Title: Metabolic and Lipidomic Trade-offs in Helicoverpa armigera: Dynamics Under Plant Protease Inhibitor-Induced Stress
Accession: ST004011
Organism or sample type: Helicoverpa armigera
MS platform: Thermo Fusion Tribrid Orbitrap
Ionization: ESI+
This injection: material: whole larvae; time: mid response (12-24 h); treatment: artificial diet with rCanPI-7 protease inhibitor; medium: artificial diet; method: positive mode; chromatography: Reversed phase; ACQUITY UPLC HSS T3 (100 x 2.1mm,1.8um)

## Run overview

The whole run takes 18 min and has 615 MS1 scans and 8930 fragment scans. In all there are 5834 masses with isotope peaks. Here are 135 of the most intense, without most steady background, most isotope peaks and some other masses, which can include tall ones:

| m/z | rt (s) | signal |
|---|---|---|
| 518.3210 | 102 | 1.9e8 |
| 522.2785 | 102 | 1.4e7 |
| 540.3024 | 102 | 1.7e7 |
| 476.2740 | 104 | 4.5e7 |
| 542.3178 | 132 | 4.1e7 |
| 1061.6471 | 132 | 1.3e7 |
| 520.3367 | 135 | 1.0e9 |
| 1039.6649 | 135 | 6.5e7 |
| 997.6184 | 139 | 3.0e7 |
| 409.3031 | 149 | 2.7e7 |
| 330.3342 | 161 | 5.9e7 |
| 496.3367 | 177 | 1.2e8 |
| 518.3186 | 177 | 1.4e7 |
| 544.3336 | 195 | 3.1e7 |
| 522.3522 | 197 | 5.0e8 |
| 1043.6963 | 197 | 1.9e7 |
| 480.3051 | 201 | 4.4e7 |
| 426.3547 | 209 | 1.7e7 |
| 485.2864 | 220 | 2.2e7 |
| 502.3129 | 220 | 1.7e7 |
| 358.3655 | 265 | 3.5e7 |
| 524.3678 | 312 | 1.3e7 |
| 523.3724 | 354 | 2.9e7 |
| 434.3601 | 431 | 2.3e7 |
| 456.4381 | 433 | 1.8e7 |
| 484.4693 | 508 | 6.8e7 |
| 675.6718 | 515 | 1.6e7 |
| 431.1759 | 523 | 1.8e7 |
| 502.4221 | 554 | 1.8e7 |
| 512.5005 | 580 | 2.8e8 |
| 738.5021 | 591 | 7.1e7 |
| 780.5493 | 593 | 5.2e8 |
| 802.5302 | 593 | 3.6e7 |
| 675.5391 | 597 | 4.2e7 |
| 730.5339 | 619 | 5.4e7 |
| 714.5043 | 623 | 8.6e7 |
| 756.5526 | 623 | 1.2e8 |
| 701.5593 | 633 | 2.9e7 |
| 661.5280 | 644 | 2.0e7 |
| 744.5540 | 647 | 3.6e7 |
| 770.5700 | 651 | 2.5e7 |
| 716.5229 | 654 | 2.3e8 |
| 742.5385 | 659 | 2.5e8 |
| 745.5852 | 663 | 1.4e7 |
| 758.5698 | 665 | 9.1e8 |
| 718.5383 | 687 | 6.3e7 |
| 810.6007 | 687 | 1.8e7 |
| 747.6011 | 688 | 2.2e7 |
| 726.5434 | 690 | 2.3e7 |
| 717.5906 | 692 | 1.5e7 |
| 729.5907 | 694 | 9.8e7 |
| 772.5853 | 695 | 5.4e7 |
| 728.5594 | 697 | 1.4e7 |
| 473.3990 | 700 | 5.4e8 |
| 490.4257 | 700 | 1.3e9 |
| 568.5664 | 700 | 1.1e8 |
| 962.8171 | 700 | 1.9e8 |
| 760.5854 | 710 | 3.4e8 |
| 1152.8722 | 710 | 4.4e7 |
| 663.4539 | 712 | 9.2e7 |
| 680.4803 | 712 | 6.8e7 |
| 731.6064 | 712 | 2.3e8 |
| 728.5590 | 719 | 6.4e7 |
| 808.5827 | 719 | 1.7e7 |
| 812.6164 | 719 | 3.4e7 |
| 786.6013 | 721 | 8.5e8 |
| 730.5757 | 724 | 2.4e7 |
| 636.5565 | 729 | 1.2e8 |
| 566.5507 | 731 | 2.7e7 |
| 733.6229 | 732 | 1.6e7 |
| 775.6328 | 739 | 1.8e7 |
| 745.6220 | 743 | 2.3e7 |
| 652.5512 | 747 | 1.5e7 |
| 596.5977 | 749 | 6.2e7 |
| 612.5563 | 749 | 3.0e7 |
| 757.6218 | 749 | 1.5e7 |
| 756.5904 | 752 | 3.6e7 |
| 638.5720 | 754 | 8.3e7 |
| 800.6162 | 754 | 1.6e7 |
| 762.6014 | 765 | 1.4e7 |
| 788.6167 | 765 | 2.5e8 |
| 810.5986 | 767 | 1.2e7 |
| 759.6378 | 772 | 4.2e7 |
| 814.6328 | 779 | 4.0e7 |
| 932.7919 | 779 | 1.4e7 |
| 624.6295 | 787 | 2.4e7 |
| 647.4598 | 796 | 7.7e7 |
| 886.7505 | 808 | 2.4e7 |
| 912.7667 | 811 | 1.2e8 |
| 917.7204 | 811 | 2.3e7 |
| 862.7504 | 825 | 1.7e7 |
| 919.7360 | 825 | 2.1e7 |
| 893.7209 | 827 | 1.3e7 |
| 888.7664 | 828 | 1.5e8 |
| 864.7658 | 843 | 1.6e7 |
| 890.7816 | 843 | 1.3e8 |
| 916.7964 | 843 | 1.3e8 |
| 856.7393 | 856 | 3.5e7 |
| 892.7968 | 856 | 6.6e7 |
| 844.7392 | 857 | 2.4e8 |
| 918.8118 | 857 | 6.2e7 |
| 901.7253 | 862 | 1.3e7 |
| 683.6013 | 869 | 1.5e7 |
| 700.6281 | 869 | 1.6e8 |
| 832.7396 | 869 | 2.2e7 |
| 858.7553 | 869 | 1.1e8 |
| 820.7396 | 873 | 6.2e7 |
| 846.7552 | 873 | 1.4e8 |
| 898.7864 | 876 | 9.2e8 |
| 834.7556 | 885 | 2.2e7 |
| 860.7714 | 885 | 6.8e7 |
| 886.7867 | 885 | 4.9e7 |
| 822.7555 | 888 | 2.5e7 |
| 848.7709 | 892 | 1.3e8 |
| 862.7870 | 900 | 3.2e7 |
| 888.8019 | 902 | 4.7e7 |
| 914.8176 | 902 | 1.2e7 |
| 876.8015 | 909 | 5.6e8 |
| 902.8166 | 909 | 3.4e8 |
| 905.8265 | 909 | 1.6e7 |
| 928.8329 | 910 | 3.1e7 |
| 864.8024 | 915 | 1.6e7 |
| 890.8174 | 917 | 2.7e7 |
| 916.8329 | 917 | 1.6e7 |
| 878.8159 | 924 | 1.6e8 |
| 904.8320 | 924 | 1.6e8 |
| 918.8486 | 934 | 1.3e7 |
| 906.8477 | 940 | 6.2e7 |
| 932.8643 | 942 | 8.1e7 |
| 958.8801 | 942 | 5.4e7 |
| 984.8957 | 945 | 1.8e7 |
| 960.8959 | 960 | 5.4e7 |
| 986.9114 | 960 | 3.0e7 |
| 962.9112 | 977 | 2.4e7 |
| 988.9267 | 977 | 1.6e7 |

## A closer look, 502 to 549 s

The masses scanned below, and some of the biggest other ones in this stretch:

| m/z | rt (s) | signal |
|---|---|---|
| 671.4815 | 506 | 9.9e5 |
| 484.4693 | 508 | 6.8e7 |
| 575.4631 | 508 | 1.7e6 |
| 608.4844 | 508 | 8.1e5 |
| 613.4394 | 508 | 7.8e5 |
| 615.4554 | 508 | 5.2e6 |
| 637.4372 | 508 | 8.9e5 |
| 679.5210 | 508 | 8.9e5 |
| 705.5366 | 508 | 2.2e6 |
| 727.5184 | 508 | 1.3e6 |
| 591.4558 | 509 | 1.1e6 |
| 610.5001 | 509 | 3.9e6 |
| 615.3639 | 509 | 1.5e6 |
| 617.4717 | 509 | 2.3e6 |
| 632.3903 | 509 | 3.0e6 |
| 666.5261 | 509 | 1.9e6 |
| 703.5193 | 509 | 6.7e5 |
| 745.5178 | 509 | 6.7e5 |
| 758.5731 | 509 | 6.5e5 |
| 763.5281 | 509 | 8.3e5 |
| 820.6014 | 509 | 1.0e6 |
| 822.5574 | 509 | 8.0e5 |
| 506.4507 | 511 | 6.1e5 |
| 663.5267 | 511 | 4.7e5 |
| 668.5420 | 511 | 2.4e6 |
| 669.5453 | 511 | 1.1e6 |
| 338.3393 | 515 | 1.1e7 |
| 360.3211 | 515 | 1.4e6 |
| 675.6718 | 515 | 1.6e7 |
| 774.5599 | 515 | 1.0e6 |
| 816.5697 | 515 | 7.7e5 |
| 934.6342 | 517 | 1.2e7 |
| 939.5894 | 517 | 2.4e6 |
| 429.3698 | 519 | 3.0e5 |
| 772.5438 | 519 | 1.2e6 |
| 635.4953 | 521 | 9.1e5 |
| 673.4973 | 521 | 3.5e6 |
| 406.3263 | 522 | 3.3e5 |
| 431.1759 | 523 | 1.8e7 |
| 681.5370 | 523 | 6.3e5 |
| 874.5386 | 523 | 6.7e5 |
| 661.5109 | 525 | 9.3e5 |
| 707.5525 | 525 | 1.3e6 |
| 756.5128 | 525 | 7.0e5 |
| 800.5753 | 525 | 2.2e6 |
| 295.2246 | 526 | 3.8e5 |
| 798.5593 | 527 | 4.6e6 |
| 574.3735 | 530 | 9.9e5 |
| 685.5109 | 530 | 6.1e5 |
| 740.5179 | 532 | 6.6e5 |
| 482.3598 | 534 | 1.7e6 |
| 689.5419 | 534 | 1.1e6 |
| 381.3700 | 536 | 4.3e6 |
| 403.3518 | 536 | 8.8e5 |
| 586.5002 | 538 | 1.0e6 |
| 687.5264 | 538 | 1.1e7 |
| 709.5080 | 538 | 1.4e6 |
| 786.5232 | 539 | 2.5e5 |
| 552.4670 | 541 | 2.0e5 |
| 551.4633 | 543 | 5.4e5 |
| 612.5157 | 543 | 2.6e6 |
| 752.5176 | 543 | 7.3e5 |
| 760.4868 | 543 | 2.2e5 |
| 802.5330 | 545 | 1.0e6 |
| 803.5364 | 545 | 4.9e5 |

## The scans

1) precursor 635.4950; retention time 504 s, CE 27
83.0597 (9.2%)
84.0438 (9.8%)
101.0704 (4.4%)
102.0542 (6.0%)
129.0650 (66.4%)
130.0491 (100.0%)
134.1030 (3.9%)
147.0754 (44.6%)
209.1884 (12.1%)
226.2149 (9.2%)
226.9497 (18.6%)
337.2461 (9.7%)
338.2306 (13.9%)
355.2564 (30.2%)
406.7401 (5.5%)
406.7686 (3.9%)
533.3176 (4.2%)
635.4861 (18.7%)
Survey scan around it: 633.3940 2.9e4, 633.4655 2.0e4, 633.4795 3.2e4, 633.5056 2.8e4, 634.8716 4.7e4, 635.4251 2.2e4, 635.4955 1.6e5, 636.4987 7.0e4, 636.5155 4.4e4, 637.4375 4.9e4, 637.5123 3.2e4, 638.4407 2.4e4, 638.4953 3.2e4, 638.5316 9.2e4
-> Likely formula C37H66N2O6 ([M+H]+, ion C37H67N2O6+). Confidence 0.96.
Possible structures for C37H66N2O6 [M+H]+ (probability):
CCCCCC=CCC=CCCCCCCCC(=O)OC(CCCCCC)CCCCCCC(=O)NC(CCC(N)=O)C(=O)O (in silico) 20%
CCCCCC=CCC=CCCCCCCCC(=O)OC(CCCCCCCCCCC)CC(=O)NC(CCC(N)=O)C(=O)O (in silico) 3%
none of these 77%
Peak formulas, by exact mass:
83.0597 = C4H7N2+
84.0438 = C4H6NO+
101.0704 = C4H9N2O+
102.0542 = C4H8NO2+
129.0650 = C5H9N2O2+
130.0491 = C5H8NO3+
147.0754 = C5H11N2O3+
209.1884 = C14H25O+
226.2149 = C14H28NO+
337.2461 = C19H33N2O3+
338.2306 = C19H32NO4+
355.2564 = C19H35N2O4+

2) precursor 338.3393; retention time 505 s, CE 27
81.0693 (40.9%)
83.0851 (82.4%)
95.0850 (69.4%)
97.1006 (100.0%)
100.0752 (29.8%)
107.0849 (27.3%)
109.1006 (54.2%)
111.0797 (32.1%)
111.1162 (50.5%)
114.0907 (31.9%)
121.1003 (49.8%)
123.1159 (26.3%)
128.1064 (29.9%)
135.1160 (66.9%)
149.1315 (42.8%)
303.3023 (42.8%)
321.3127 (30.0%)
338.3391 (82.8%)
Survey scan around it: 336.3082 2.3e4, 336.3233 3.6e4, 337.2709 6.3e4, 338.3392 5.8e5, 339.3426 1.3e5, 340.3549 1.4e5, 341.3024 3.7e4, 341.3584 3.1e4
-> Composition C22H44NO+; not identified further. Confidence 1.00.
Peak formulas, by exact mass:
81.0693 = C6H9+
83.0851 = C6H11+
95.0850 = C7H11+
97.1006 = C7H13+
100.0752 = C5H10NO+
107.0849 = C8H11+
109.1006 = C8H13+
111.0797 = C7H11O+
111.1162 = C8H15+
114.0907 = C6H12NO+
121.1003 = C9H13+
123.1159 = C9H15+
128.1064 = C7H14NO+
135.1160 = C10H15+
149.1315 = C11H17+
303.3023 = C22H39+
321.3127 = C22H41O+
338.3391 = C22H44NO+ precursor

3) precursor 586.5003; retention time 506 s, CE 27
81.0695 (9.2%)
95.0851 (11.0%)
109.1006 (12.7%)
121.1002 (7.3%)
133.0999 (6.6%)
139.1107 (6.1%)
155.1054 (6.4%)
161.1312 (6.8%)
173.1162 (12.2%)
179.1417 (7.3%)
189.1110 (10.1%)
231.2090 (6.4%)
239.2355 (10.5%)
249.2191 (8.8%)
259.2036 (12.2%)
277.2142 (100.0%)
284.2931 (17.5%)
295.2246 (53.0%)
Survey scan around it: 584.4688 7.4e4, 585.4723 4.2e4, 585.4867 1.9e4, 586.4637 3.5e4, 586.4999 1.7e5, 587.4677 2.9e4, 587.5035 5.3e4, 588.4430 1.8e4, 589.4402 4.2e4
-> Likely formula C34H64O6 ([M+NH4]+, ion C34H68NO6+). Confidence 0.98.
Peak formulas, by exact mass:
81.0695 = C6H9+
95.0851 = C7H11+
109.1006 = C8H13+
121.1002 = C9H13+
133.0999 = C10H13+
139.1107 = C9H15O+
155.1054 = C9H15O2+
161.1312 = C12H17+
173.1162 = C9H17O3+
179.1417 = C12H19O+
189.1110 = C9H17O4+
231.2090 = C17H27+
239.2355 = C16H31O+
249.2191 = C17H29O+
259.2036 = C18H27O+
277.2142 = C18H29O2+
284.2931 = C18H38NO+
295.2246 = C18H31O3+

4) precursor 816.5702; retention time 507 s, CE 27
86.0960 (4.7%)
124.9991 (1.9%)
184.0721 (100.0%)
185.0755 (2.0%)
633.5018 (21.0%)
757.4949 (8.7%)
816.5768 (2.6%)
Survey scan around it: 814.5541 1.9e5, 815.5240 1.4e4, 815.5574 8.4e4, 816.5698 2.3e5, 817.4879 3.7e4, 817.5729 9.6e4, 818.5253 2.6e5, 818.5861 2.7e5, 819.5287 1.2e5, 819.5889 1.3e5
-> Likely the lipid PC 36:3;O2 (C44H82NO10P, [M+H]+). This scan alone may not settle the call. Confidence 0.81.
Peak formulas, by exact mass:
86.0960 = C5H12N+
184.0721 = C5H15NO4P+
757.4949 = C41H74O10P+
816.5768 = C44H83NO10P+ precursor

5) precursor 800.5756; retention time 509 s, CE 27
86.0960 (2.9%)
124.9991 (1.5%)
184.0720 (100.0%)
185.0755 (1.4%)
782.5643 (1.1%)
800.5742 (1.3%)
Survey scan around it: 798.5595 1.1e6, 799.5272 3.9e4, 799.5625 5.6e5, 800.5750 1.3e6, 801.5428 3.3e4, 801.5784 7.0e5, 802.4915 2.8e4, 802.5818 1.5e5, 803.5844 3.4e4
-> Best ion formula, uncertain: C44H83NO9P+. Confidence 0.88. Class: Glycerophospholipids.
Peak formulas, by exact mass:
184.0720 = C5H15NO4P+
800.5742 = C44H83NO9P+ precursor

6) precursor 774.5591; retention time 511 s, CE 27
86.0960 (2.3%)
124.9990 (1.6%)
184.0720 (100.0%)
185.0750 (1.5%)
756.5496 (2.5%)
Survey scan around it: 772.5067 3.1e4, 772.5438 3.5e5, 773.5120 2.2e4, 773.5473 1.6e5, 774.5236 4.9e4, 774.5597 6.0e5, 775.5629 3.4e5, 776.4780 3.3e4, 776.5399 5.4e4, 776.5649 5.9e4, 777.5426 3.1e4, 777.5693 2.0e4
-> Likely formula C42H80NO9P ([M+H]+, ion C42H81NO9P+). Confidence 0.85.
Peak formulas, by exact mass:
184.0720 = C5H15NO4P+

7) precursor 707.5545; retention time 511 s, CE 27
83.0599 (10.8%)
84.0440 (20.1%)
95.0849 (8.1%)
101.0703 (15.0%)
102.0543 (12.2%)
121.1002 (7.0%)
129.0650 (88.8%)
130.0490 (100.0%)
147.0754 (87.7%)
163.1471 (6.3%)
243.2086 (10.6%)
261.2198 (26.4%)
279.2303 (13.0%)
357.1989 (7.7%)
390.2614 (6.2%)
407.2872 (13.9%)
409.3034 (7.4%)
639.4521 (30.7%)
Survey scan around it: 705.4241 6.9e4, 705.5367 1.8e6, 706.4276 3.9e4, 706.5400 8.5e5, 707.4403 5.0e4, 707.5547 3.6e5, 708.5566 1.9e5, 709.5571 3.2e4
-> Best ion formula, uncertain: C41H75N2O7+. Confidence 0.59.
Peak formulas, by exact mass:
83.0599 = C4H7N2+
84.0440 = C4H6NO+
95.0849 = C7H11+
101.0703 = C4H9N2O+
102.0543 = C4H8NO2+
121.1002 = C9H13+
129.0650 = C5H9N2O2+
130.0490 = C5H8NO3+
147.0754 = C5H11N2O3+
163.1471 = C12H19+
243.2086 = C18H27+
261.2198 = C18H29O+
279.2303 = C18H31O2+
357.1989 = C17H29N2O6+
390.2614 = C23H36NO4+
407.2872 = C23H39N2O4+
409.3034 = C23H41N2O4+

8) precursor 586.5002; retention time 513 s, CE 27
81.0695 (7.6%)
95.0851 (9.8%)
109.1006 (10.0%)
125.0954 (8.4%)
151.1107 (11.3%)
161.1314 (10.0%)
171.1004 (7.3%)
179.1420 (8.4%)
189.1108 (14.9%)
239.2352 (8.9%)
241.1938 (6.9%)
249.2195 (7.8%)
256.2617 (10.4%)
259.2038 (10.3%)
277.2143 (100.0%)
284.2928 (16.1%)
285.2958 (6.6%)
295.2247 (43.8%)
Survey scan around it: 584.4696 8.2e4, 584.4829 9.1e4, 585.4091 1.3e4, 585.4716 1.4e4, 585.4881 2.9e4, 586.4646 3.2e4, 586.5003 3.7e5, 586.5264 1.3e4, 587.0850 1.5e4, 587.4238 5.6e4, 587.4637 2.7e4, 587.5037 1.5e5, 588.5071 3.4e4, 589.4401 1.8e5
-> Likely formula C34H64O6 ([M+NH4]+, ion C34H68NO6+). Confidence 0.98.
Peak formulas, by exact mass:
81.0695 = C6H9+
95.0851 = C7H11+
109.1006 = C8H13+
125.0954 = C8H13O+
151.1107 = C10H15O+
161.1314 = C12H17+
171.1004 = C9H15O3+
179.1420 = C12H19O+
189.1108 = C9H17O4+
239.2352 = C16H31O+
241.1938 = C18H25+
249.2195 = C17H29O+
256.2617 = C16H34NO+
259.2038 = C18H27O+
277.2143 = C18H29O2+
284.2928 = C18H38NO+
295.2247 = C18H31O3+

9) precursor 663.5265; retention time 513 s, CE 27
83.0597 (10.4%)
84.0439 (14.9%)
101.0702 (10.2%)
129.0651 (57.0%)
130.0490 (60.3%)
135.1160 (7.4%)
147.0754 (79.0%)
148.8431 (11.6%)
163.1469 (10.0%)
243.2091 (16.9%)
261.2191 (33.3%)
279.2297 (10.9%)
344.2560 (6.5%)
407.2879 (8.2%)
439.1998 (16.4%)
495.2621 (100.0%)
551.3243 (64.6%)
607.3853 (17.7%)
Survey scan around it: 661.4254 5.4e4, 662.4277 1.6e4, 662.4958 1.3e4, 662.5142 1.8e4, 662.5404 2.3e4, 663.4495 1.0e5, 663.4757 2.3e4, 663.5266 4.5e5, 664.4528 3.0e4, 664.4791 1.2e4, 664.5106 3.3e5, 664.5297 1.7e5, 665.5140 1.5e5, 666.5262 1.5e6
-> Likely formula C39H70N2O6 ([M+H]+, ion C39H71N2O6+). This scan alone may not settle the call. Confidence 0.86.
Possible structures for C39H70N2O6 [M+H]+ (probability):
CCCCCC=CCC=CC(CCCCCCC(=O)NC(CCC(N)=O)C(=O)O)OC(=O)CCCCCCCCCCCCCCC (in silico) 15%
none of these 85%
Peak formulas, by exact mass:
83.0597 = C4H7N2+
84.0439 = C4H6NO+
101.0702 = C4H9N2O+
129.0651 = C5H9N2O2+
130.0490 = C5H8NO3+
135.1160 = C10H15+
147.0754 = C5H11N2O3+
163.1469 = C12H19+
243.2091 = C18H27+
261.2191 = C18H29O+
279.2297 = C18H31O2+
344.2560 = C22H34NO2+
407.2879 = C23H39N2O4+

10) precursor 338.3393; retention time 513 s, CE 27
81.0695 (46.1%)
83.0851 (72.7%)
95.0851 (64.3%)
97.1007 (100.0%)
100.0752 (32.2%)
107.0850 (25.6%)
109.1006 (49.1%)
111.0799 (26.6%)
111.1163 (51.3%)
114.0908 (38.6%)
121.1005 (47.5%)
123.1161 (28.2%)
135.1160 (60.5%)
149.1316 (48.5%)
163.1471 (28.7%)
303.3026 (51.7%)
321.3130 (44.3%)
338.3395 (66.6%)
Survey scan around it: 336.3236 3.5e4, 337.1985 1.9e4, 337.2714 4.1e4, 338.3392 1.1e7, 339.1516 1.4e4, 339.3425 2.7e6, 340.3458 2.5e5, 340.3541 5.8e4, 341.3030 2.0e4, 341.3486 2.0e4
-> Composition C22H44NO+; not identified further. Possibly formed in the source. Confidence 1.00.
Peak formulas, by exact mass:
81.0695 = C6H9+
83.0851 = C6H11+
95.0851 = C7H11+
97.1007 = C7H13+
100.0752 = C5H10NO+
107.0850 = C8H11+
109.1006 = C8H13+
111.0799 = C7H11O+
111.1163 = C8H15+
114.0908 = C6H12NO+
121.1005 = C9H13+
123.1161 = C9H15+
135.1160 = C10H15+
149.1316 = C11H17+
163.1471 = C12H19+
303.3026 = C22H39+
321.3130 = C22H41O+
338.3395 = C22H44NO+ precursor

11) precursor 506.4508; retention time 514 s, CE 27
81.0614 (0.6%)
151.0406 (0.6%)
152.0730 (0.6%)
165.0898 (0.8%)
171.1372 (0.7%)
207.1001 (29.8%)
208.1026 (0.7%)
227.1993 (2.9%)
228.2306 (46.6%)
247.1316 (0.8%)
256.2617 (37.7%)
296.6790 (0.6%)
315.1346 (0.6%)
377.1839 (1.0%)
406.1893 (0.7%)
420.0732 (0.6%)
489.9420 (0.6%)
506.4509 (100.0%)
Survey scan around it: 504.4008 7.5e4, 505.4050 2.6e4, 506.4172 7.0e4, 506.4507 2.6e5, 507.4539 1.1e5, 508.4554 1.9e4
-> Best ion formula, uncertain: C30H61NNaO3+. This ion alone may not settle the call. Confidence 0.60.
Peak formulas, by exact mass:
227.1993 = C14H27O2+
228.2306 = C14H30NO+
256.2617 = C16H34NO+
506.4509 = C30H61NNaO3+ precursor

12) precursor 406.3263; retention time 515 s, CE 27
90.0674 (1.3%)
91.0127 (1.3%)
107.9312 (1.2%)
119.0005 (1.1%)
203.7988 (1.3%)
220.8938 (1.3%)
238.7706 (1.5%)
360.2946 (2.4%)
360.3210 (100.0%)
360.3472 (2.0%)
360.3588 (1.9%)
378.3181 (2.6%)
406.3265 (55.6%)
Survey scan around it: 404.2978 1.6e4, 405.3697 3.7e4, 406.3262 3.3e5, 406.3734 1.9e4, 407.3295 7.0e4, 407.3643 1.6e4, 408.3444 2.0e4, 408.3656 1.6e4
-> Composition C23H45NNaO3+; not identified further. This scan alone may not settle the call. Confidence 0.94.
Possible structures for C23H45NO3 [M+Na]+ (probability):
Serinolamide A, CCCCCCCCCCCCCC=CCCC(=O)N(C)C(CO)COC 19%
11-(dodecanoylamino)undecanoic acid, CCCCCCCCCCCC(=O)NCCCCCCCCCCC(=O)O 4%
none of these 77%
Peak formulas, by exact mass:
360.3210 = C22H43NNaO+
406.3265 = C23H45NNaO3+ precursor

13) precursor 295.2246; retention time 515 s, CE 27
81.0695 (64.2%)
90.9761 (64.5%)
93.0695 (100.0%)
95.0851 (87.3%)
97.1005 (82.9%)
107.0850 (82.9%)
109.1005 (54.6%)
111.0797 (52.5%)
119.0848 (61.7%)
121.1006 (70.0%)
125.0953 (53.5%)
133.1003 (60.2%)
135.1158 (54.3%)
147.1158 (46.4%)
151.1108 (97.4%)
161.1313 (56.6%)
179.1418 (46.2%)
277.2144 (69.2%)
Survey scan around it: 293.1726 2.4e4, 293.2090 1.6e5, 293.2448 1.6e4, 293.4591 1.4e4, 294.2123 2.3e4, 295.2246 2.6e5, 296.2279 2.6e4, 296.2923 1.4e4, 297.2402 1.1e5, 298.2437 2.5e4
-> Best ion formula, uncertain: C18H31O3+. Confidence 0.80.
Peak formulas, by exact mass:
81.0695 = C6H9+
93.0695 = C7H9+
95.0851 = C7H11+
97.1005 = C7H13+
107.0850 = C8H11+
109.1005 = C8H13+
111.0797 = C7H11O+
119.0848 = C9H11+
121.1006 = C9H13+
125.0953 = C8H13O+
133.1003 = C10H13+
135.1158 = C10H15+
147.1158 = C11H15+
151.1108 = C10H15O+
161.1313 = C12H17+
179.1418 = C12H19O+
277.2144 = C18H29O2+

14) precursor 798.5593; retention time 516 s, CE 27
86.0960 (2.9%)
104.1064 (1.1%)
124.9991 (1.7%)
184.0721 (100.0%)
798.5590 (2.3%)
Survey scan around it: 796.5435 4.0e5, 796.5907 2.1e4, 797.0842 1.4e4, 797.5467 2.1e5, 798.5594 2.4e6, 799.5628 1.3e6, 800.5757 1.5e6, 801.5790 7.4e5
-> Lipid PC 36:4;O (C44H80NO9P, [M+H]+); chains and positions are not fixed. Confidence 0.98.
Peak formulas, by exact mass:
184.0721 = C5H15NO4P+
798.5590 = C44H81NO9P+ precursor

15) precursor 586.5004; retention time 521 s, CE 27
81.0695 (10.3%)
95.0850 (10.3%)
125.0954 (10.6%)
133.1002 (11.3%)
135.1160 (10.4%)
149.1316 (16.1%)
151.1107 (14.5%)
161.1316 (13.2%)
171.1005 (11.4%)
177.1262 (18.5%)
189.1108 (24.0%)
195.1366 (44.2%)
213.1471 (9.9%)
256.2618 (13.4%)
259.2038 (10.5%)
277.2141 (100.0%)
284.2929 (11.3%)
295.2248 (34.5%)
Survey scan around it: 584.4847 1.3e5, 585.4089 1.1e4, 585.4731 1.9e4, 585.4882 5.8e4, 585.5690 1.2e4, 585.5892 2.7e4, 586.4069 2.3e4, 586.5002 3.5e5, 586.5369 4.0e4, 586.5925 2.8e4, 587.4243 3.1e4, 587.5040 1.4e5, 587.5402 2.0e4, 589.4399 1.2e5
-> Likely formula C34H64O6 ([M+NH4]+, ion C34H68NO6+). Confidence 0.90.
Peak formulas, by exact mass:
81.0695 = C6H9+
95.0850 = C7H11+
125.0954 = C8H13O+
133.1002 = C10H13+
135.1160 = C10H15+
149.1316 = C11H17+
151.1107 = C10H15O+
161.1316 = C12H17+
171.1005 = C9H15O3+
177.1262 = C12H17O+
189.1108 = C9H17O4+
195.1366 = C12H19O2+
213.1471 = C12H21O3+
256.2618 = C16H34NO+
259.2038 = C18H27O+
277.2141 = C18H29O2+
284.2929 = C18H38NO+
295.2248 = C18H31O3+

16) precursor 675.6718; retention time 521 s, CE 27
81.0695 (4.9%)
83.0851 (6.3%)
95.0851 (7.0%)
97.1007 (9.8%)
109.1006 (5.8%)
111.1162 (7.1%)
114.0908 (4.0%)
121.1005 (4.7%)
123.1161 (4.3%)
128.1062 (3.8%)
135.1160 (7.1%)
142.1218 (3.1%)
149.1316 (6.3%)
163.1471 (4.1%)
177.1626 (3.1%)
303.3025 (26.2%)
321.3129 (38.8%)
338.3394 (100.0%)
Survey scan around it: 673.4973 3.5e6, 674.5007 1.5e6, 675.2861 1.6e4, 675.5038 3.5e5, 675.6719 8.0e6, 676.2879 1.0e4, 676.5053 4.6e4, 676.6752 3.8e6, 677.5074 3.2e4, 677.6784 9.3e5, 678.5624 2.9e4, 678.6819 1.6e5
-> This mass peaks at the same time as that of scan 2, and together they fit one molecule, C22H43NO, as [M+H]+ there and [2M+H]+ here. The ion is then C44H87N2O2+.
Peak formulas, by exact mass:
81.0695 = C6H9+
83.0851 = C6H11+
95.0851 = C7H11+
97.1007 = C7H13+
109.1006 = C8H13+
111.1162 = C8H15+
114.0908 = C6H12NO+
121.1005 = C9H13+
123.1161 = C9H15+
135.1160 = C10H15+
149.1316 = C11H17+
163.1471 = C12H19+
303.3025 = C22H39+
321.3129 = C22H41O+
338.3394 = C22H44NO+

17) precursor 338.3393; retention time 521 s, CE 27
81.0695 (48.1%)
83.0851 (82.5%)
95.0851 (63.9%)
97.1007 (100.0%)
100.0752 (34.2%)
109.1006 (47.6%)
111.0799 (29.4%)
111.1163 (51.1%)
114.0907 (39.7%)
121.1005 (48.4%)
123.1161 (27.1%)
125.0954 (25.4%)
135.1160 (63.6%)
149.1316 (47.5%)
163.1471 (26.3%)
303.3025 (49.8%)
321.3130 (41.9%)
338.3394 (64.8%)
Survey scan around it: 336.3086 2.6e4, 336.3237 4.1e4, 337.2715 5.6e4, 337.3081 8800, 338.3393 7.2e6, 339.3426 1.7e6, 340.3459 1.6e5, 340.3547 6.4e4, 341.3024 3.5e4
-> Composition C22H44NO+; not identified further. Confidence 1.00. Class: Fatty Acyls. Possibly formed in the source.
Peak formulas, by exact mass:
81.0695 = C6H9+
83.0851 = C6H11+
95.0851 = C7H11+
97.1007 = C7H13+
100.0752 = C5H10NO+
109.1006 = C8H13+
111.0799 = C7H11O+
111.1163 = C8H15+
114.0907 = C6H12NO+
121.1005 = C9H13+
123.1161 = C9H15+
125.0954 = C8H13O+
135.1160 = C10H15+
149.1316 = C11H17+
163.1471 = C12H19+
303.3025 = C22H39+
321.3130 = C22H41O+
338.3394 = C22H44NO+ precursor

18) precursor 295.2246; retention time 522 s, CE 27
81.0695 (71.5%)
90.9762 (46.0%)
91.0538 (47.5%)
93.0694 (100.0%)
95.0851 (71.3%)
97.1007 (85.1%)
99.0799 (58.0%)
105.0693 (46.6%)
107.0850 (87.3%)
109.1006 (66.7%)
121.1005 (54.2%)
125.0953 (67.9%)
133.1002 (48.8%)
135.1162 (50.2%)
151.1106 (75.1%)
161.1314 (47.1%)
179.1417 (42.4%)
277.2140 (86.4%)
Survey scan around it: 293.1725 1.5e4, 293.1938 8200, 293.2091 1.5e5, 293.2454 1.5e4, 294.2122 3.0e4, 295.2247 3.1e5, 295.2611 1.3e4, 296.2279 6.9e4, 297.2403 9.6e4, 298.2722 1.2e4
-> Composition C18H31O3+; not identified further. Confidence 1.00. Class: Fatty Acyls.
Peak formulas, by exact mass:
81.0695 = C6H9+
91.0538 = C7H7+
93.0694 = C7H9+
95.0851 = C7H11+
97.1007 = C7H13+
99.0799 = C6H11O+
105.0693 = C8H9+
107.0850 = C8H11+
109.1006 = C8H13+
121.1005 = C9H13+
125.0953 = C8H13O+
133.1002 = C10H13+
135.1162 = C10H15+
151.1106 = C10H15O+
161.1314 = C12H17+
179.1417 = C12H19O+
277.2140 = C18H29O2+

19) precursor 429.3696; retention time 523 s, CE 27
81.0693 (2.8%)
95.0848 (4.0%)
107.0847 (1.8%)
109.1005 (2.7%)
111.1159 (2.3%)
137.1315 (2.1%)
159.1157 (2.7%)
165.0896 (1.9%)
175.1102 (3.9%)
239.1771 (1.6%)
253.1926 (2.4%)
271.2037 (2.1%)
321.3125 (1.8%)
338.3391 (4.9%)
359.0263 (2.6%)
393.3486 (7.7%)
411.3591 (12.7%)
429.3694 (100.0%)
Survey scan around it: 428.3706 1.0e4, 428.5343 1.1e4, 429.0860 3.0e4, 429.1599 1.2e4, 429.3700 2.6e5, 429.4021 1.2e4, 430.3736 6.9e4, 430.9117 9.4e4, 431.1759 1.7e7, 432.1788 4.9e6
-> Likely formula C29H48O2 ([M+H]+, ion C29H49O2+). Confidence 0.77.
Possible structures for C29H48O2 [M+H]+ (probability):
CCC(CCC(C)C1CCC2C3C(=O)C=C4CC(O)CCC4(C)C3CCC12C)C(C)C 22%
Stigmastane-3,6-dione, CCC(CCC(C)C1CCC2C3CC(=O)C4CC(=O)CCC4(C)C3CCC12C)C(C)C 9%
CCC(CCC(C)C1CCC2C3C(C=O)=C4CC(O)CCC4(C)C3CCC12C)C(C)C 5%
1alpha-Hydroxyvitamin D5, C=C1C(=CC=C2CCCC3(C)C2CCC3C(C)CCC(CC)C(C)C)CC(O)CC1O 4%
none of these 60%
Peak formulas, by exact mass:
81.0693 = C6H9+
95.0848 = C7H11+
107.0847 = C8H11+
109.1005 = C8H13+
111.1159 = C8H15+
137.1315 = C10H17+
159.1157 = C12H15+
165.0896 = C10H13O2+
175.1102 = C12H15O+
271.2037 = C19H27O+
321.3125 = C22H41O+
393.3486 = C29H45+
411.3591 = C29H47O+
429.3694 = C29H49O2+ precursor

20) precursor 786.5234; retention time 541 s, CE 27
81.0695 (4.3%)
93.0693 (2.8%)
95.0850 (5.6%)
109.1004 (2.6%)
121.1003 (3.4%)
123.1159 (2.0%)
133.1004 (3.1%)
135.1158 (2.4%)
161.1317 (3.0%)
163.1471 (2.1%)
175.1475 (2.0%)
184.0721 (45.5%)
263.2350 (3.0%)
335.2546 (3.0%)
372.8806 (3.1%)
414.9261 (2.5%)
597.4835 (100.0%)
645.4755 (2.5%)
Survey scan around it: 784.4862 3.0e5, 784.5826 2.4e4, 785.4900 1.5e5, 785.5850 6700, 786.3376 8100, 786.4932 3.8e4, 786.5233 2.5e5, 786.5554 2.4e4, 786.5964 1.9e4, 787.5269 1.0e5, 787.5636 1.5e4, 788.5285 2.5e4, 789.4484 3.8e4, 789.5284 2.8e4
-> Best ion formula, uncertain: C42H77NO10P+. Confidence 0.70.
Peak formulas, by exact mass:
81.0695 = C6H9+
95.0850 = C7H11+
184.0721 = C5H15NO4P+

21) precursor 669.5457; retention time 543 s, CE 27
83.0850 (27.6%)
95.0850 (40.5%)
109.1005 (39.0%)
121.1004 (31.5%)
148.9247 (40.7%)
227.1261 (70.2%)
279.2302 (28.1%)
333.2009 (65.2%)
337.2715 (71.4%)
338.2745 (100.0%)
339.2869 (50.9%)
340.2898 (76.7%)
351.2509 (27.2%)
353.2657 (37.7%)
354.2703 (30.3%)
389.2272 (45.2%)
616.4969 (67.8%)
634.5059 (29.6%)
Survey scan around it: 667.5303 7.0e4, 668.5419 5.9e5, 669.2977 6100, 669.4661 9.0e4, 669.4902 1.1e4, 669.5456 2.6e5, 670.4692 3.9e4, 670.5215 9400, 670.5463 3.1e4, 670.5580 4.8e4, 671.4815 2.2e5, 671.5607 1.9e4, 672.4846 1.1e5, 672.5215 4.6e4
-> Composition C39H74NO7+; not identified further. The selected precursor is its M+1 isotope peak. Confidence 0.95.

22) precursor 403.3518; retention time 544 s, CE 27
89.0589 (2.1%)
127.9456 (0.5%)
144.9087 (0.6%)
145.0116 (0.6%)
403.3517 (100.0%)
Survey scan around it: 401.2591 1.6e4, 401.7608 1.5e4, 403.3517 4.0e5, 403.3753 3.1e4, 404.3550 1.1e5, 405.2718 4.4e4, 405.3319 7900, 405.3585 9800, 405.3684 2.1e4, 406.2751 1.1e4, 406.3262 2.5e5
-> Best ion formula, uncertain: C25H48NaO2+. This ion alone may not settle the call. Confidence 0.75.

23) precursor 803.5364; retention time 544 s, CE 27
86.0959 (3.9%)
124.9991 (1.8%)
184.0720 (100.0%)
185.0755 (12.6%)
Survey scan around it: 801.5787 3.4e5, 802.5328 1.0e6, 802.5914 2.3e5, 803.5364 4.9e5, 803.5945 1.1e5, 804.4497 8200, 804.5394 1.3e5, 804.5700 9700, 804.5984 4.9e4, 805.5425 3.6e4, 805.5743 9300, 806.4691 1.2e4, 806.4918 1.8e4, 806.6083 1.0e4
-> Composition C46H77NO8P+; not identified further. Confidence 0.93. Class: Glycerophospholipids. The selected precursor is its M+1 isotope peak.

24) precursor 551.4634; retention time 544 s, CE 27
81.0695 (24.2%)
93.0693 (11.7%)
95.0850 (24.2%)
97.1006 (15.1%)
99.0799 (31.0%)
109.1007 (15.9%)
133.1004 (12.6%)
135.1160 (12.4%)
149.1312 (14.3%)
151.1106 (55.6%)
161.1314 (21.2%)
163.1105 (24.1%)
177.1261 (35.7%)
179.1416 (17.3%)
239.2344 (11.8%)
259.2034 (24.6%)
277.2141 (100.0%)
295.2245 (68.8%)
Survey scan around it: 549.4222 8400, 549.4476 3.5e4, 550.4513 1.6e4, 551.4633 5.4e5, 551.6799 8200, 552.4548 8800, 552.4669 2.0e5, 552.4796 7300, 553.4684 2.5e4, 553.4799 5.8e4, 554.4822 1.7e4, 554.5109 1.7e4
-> This mass peaks at the same time as that of scan 3, and together they fit one molecule, C34H64O6, as [M+NH4]+ there and [M+H-H2O]+ here. So this ion is probably C34H63O5+.
Peak formulas, by exact mass:
81.0695 = C6H9+
93.0693 = C7H9+
95.0850 = C7H11+
97.1006 = C7H13+
99.0799 = C6H11O+
109.1007 = C8H13+
133.1004 = C10H13+
135.1160 = C10H15+
149.1312 = C11H17+
151.1106 = C10H15O+
161.1314 = C12H17+
163.1105 = C11H15O+
177.1261 = C12H17O+
179.1416 = C12H19O+
239.2344 = C16H31O+
259.2034 = C18H27O+
277.2141 = C18H29O2+
295.2245 = C18H31O3+

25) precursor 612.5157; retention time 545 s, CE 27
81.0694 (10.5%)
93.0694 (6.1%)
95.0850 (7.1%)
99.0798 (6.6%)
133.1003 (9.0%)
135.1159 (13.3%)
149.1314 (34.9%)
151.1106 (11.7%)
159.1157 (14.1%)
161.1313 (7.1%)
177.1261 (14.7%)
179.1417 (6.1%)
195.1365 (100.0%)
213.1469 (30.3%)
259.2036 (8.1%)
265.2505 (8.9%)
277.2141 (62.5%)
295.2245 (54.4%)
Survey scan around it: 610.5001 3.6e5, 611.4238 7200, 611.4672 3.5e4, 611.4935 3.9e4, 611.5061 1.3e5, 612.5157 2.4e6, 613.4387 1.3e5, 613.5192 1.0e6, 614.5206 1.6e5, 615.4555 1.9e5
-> Likely formula C36H66O6 ([M+NH4]+, ion C36H70NO6+). Confidence 0.73.
Peak formulas, by exact mass:
81.0694 = C6H9+
93.0694 = C7H9+
95.0850 = C7H11+
99.0798 = C6H11O+
133.1003 = C10H13+
135.1159 = C10H15+
149.1314 = C11H17+
151.1106 = C10H15O+
159.1157 = C12H15+
161.1313 = C12H17+
177.1261 = C12H17O+
179.1417 = C12H19O+
195.1365 = C12H19O2+
213.1469 = C12H21O3+
259.2036 = C18H27O+
265.2505 = C18H33O+
277.2141 = C18H29O2+
295.2245 = C18H31O3+

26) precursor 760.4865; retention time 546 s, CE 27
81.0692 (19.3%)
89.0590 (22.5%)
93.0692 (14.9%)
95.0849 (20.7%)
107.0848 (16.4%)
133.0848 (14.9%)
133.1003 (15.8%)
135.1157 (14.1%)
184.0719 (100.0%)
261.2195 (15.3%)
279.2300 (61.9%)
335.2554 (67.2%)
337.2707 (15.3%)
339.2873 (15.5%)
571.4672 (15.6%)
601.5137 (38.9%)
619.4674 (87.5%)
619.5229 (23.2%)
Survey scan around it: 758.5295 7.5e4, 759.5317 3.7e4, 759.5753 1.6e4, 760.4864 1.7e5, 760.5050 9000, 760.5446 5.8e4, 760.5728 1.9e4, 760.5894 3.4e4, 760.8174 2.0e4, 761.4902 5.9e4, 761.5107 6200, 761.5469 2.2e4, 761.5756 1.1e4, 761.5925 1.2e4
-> Mass differences fit C2H8NO4P to 619.4674. By mass alone: 133.1003 C10H13+, 107.0848 C8H11+, 95.0849 C7H11+, 93.0692 C7H9+, 89.0590 C4H9O2+, 81.0692 C6H9+. Commonly read as 89.0590 (polyethylene glycol unit), though other structures fit.

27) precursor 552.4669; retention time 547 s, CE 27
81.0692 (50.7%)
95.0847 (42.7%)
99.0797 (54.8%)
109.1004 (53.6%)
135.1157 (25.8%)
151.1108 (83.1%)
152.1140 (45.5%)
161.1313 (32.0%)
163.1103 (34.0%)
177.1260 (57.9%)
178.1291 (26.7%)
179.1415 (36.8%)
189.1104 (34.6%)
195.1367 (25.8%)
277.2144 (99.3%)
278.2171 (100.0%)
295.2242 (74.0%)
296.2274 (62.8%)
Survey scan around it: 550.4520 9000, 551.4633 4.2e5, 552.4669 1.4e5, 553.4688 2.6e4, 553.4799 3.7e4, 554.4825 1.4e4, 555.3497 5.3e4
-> Best ion formula, uncertain: C34H63O5+. The selected precursor is its M+1 isotope peak. Confidence 0.64.

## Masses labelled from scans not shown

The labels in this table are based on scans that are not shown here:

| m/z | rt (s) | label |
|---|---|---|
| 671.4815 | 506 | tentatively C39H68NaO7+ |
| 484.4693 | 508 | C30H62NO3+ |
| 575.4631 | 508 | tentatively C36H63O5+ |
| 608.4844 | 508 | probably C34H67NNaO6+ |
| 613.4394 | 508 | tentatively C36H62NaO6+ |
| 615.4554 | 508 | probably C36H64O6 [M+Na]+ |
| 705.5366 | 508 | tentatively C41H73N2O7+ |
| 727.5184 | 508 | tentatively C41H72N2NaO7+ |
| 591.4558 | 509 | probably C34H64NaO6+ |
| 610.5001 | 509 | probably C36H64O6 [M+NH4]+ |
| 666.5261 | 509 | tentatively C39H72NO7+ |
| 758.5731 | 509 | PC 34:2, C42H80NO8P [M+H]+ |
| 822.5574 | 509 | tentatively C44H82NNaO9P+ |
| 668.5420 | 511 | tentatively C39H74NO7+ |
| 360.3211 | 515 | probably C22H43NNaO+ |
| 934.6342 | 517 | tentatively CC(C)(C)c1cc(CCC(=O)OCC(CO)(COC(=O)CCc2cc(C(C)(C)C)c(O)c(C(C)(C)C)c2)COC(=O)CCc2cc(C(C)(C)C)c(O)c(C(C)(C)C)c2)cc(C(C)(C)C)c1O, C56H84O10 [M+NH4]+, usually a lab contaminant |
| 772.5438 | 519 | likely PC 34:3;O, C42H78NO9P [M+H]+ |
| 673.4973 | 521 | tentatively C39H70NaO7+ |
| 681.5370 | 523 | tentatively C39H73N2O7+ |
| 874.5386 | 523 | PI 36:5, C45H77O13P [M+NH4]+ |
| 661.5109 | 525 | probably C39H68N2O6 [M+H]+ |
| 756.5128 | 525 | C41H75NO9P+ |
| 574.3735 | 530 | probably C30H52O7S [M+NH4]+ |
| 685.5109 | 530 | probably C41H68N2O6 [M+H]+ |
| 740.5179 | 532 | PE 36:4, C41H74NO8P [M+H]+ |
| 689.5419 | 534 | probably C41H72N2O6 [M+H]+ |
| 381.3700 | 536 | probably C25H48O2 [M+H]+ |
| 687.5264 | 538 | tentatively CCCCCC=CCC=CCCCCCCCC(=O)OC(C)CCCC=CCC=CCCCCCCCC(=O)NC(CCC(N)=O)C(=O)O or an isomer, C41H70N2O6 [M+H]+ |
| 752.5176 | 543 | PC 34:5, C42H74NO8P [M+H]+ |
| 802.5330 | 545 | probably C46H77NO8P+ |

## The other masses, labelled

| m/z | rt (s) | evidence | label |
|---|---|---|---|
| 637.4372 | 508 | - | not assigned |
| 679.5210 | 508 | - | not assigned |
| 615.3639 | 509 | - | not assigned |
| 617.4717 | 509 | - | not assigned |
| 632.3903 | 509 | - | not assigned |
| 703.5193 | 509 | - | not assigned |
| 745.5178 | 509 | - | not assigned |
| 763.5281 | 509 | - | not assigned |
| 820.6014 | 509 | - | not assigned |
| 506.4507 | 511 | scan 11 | tentatively C30H61NNaO3+ |
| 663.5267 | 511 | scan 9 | probably C39H70N2O6 [M+H]+ |
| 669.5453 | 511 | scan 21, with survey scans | probably an isotope peak of 668.5420 |
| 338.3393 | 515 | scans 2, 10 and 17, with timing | C22H44NO+, probably an in-source fragment of the molecule that gives 675.6718 (C44H87N2O2+) |
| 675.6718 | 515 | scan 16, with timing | probably [2M+H]+ of the molecule that gives 360.3211 (C22H43NO) |
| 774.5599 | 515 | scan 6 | probably C42H80NO9P [M+H]+ |
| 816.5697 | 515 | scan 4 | likely PC 36:3;O2, C44H82NO10P [M+H]+ |
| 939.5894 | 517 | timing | probably [M+Na]+ of the molecule that gives 934.6342 (C56H84O10), usually a lab contaminant |
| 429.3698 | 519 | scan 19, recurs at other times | probably C29H48O2 [M+H]+ (perhaps background, or a peak's tail) |
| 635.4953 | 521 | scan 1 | probably C37H66N2O6 [M+H]+ |
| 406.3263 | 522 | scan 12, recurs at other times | probably C23H45NNaO3+ (perhaps background, or a peak's tail) |
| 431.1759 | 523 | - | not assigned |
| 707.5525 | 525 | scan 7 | tentatively C41H75N2O7+ |
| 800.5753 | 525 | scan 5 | tentatively C44H83NO9P+ |
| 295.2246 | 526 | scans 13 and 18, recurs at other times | tentatively C18H31O3+ (perhaps background, or a peak's tail) |
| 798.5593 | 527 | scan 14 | PC 36:4;O, C44H80NO9P [M+H]+ |
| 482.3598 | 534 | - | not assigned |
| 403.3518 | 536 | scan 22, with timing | probably [M+Na]+ of the molecule that gives 381.3700 (C25H48O2) |
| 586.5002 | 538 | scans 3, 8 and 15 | probably C34H64O6 [M+NH4]+ |
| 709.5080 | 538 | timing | probably [M+Na]+ of the molecule that gives 687.5264 (C41H70N2O6) |
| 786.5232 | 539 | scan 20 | tentatively C42H77NO10P+ |
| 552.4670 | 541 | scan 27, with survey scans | probably an isotope peak of 551.4633 |
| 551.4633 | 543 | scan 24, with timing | probably [M+H-H2O]+ of the molecule that gives 586.5002 (C34H64O6) |
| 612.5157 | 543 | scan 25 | probably C36H66O6 [M+NH4]+ |
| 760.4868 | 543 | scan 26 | not assigned |
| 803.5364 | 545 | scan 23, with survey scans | probably an isotope peak of 802.5330 |

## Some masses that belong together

- At 515 s, 2 masses probably come from one molecule, C22H43NO: 360.3211 [M+Na]+ and 675.6718 [2M+H]+.
- At 517 s, 2 masses probably come from one molecule, tentatively CC(C)(C)c1cc(CCC(=O)OCC(CO)(COC(=O)CCc2cc(C(C)(C)C)c(O)c(C(C)(C)C)c2)COC(=O)CCc2cc(C(C)(C)C)c(O)c(C(C)(C)C)c2)cc(C(C)(C)C)c1O (C56H84O10), usually a lab contaminant: 934.6342 [M+NH4]+ and 939.5894 [M+Na]+.
- At 536 s, 2 masses probably come from one molecule, C25H48O2: 381.3700 [M+H]+ and 403.3518 [M+Na]+.
- At 538 s, 2 masses probably come from one molecule, tentatively CCCCCC=CCC=CCCCCCCCC(=O)OC(C)CCCC=CCC=CCCCCCCCC(=O)NC(CCC(N)=O)C(=O)O or an isomer (C41H70N2O6): 687.5264 [M+H]+ and 709.5080 [M+Na]+.
- At 538 s, 2 masses probably come from one molecule, C34H64O6: 586.5002 [M+NH4]+ and 551.4633 [M+H-H2O]+.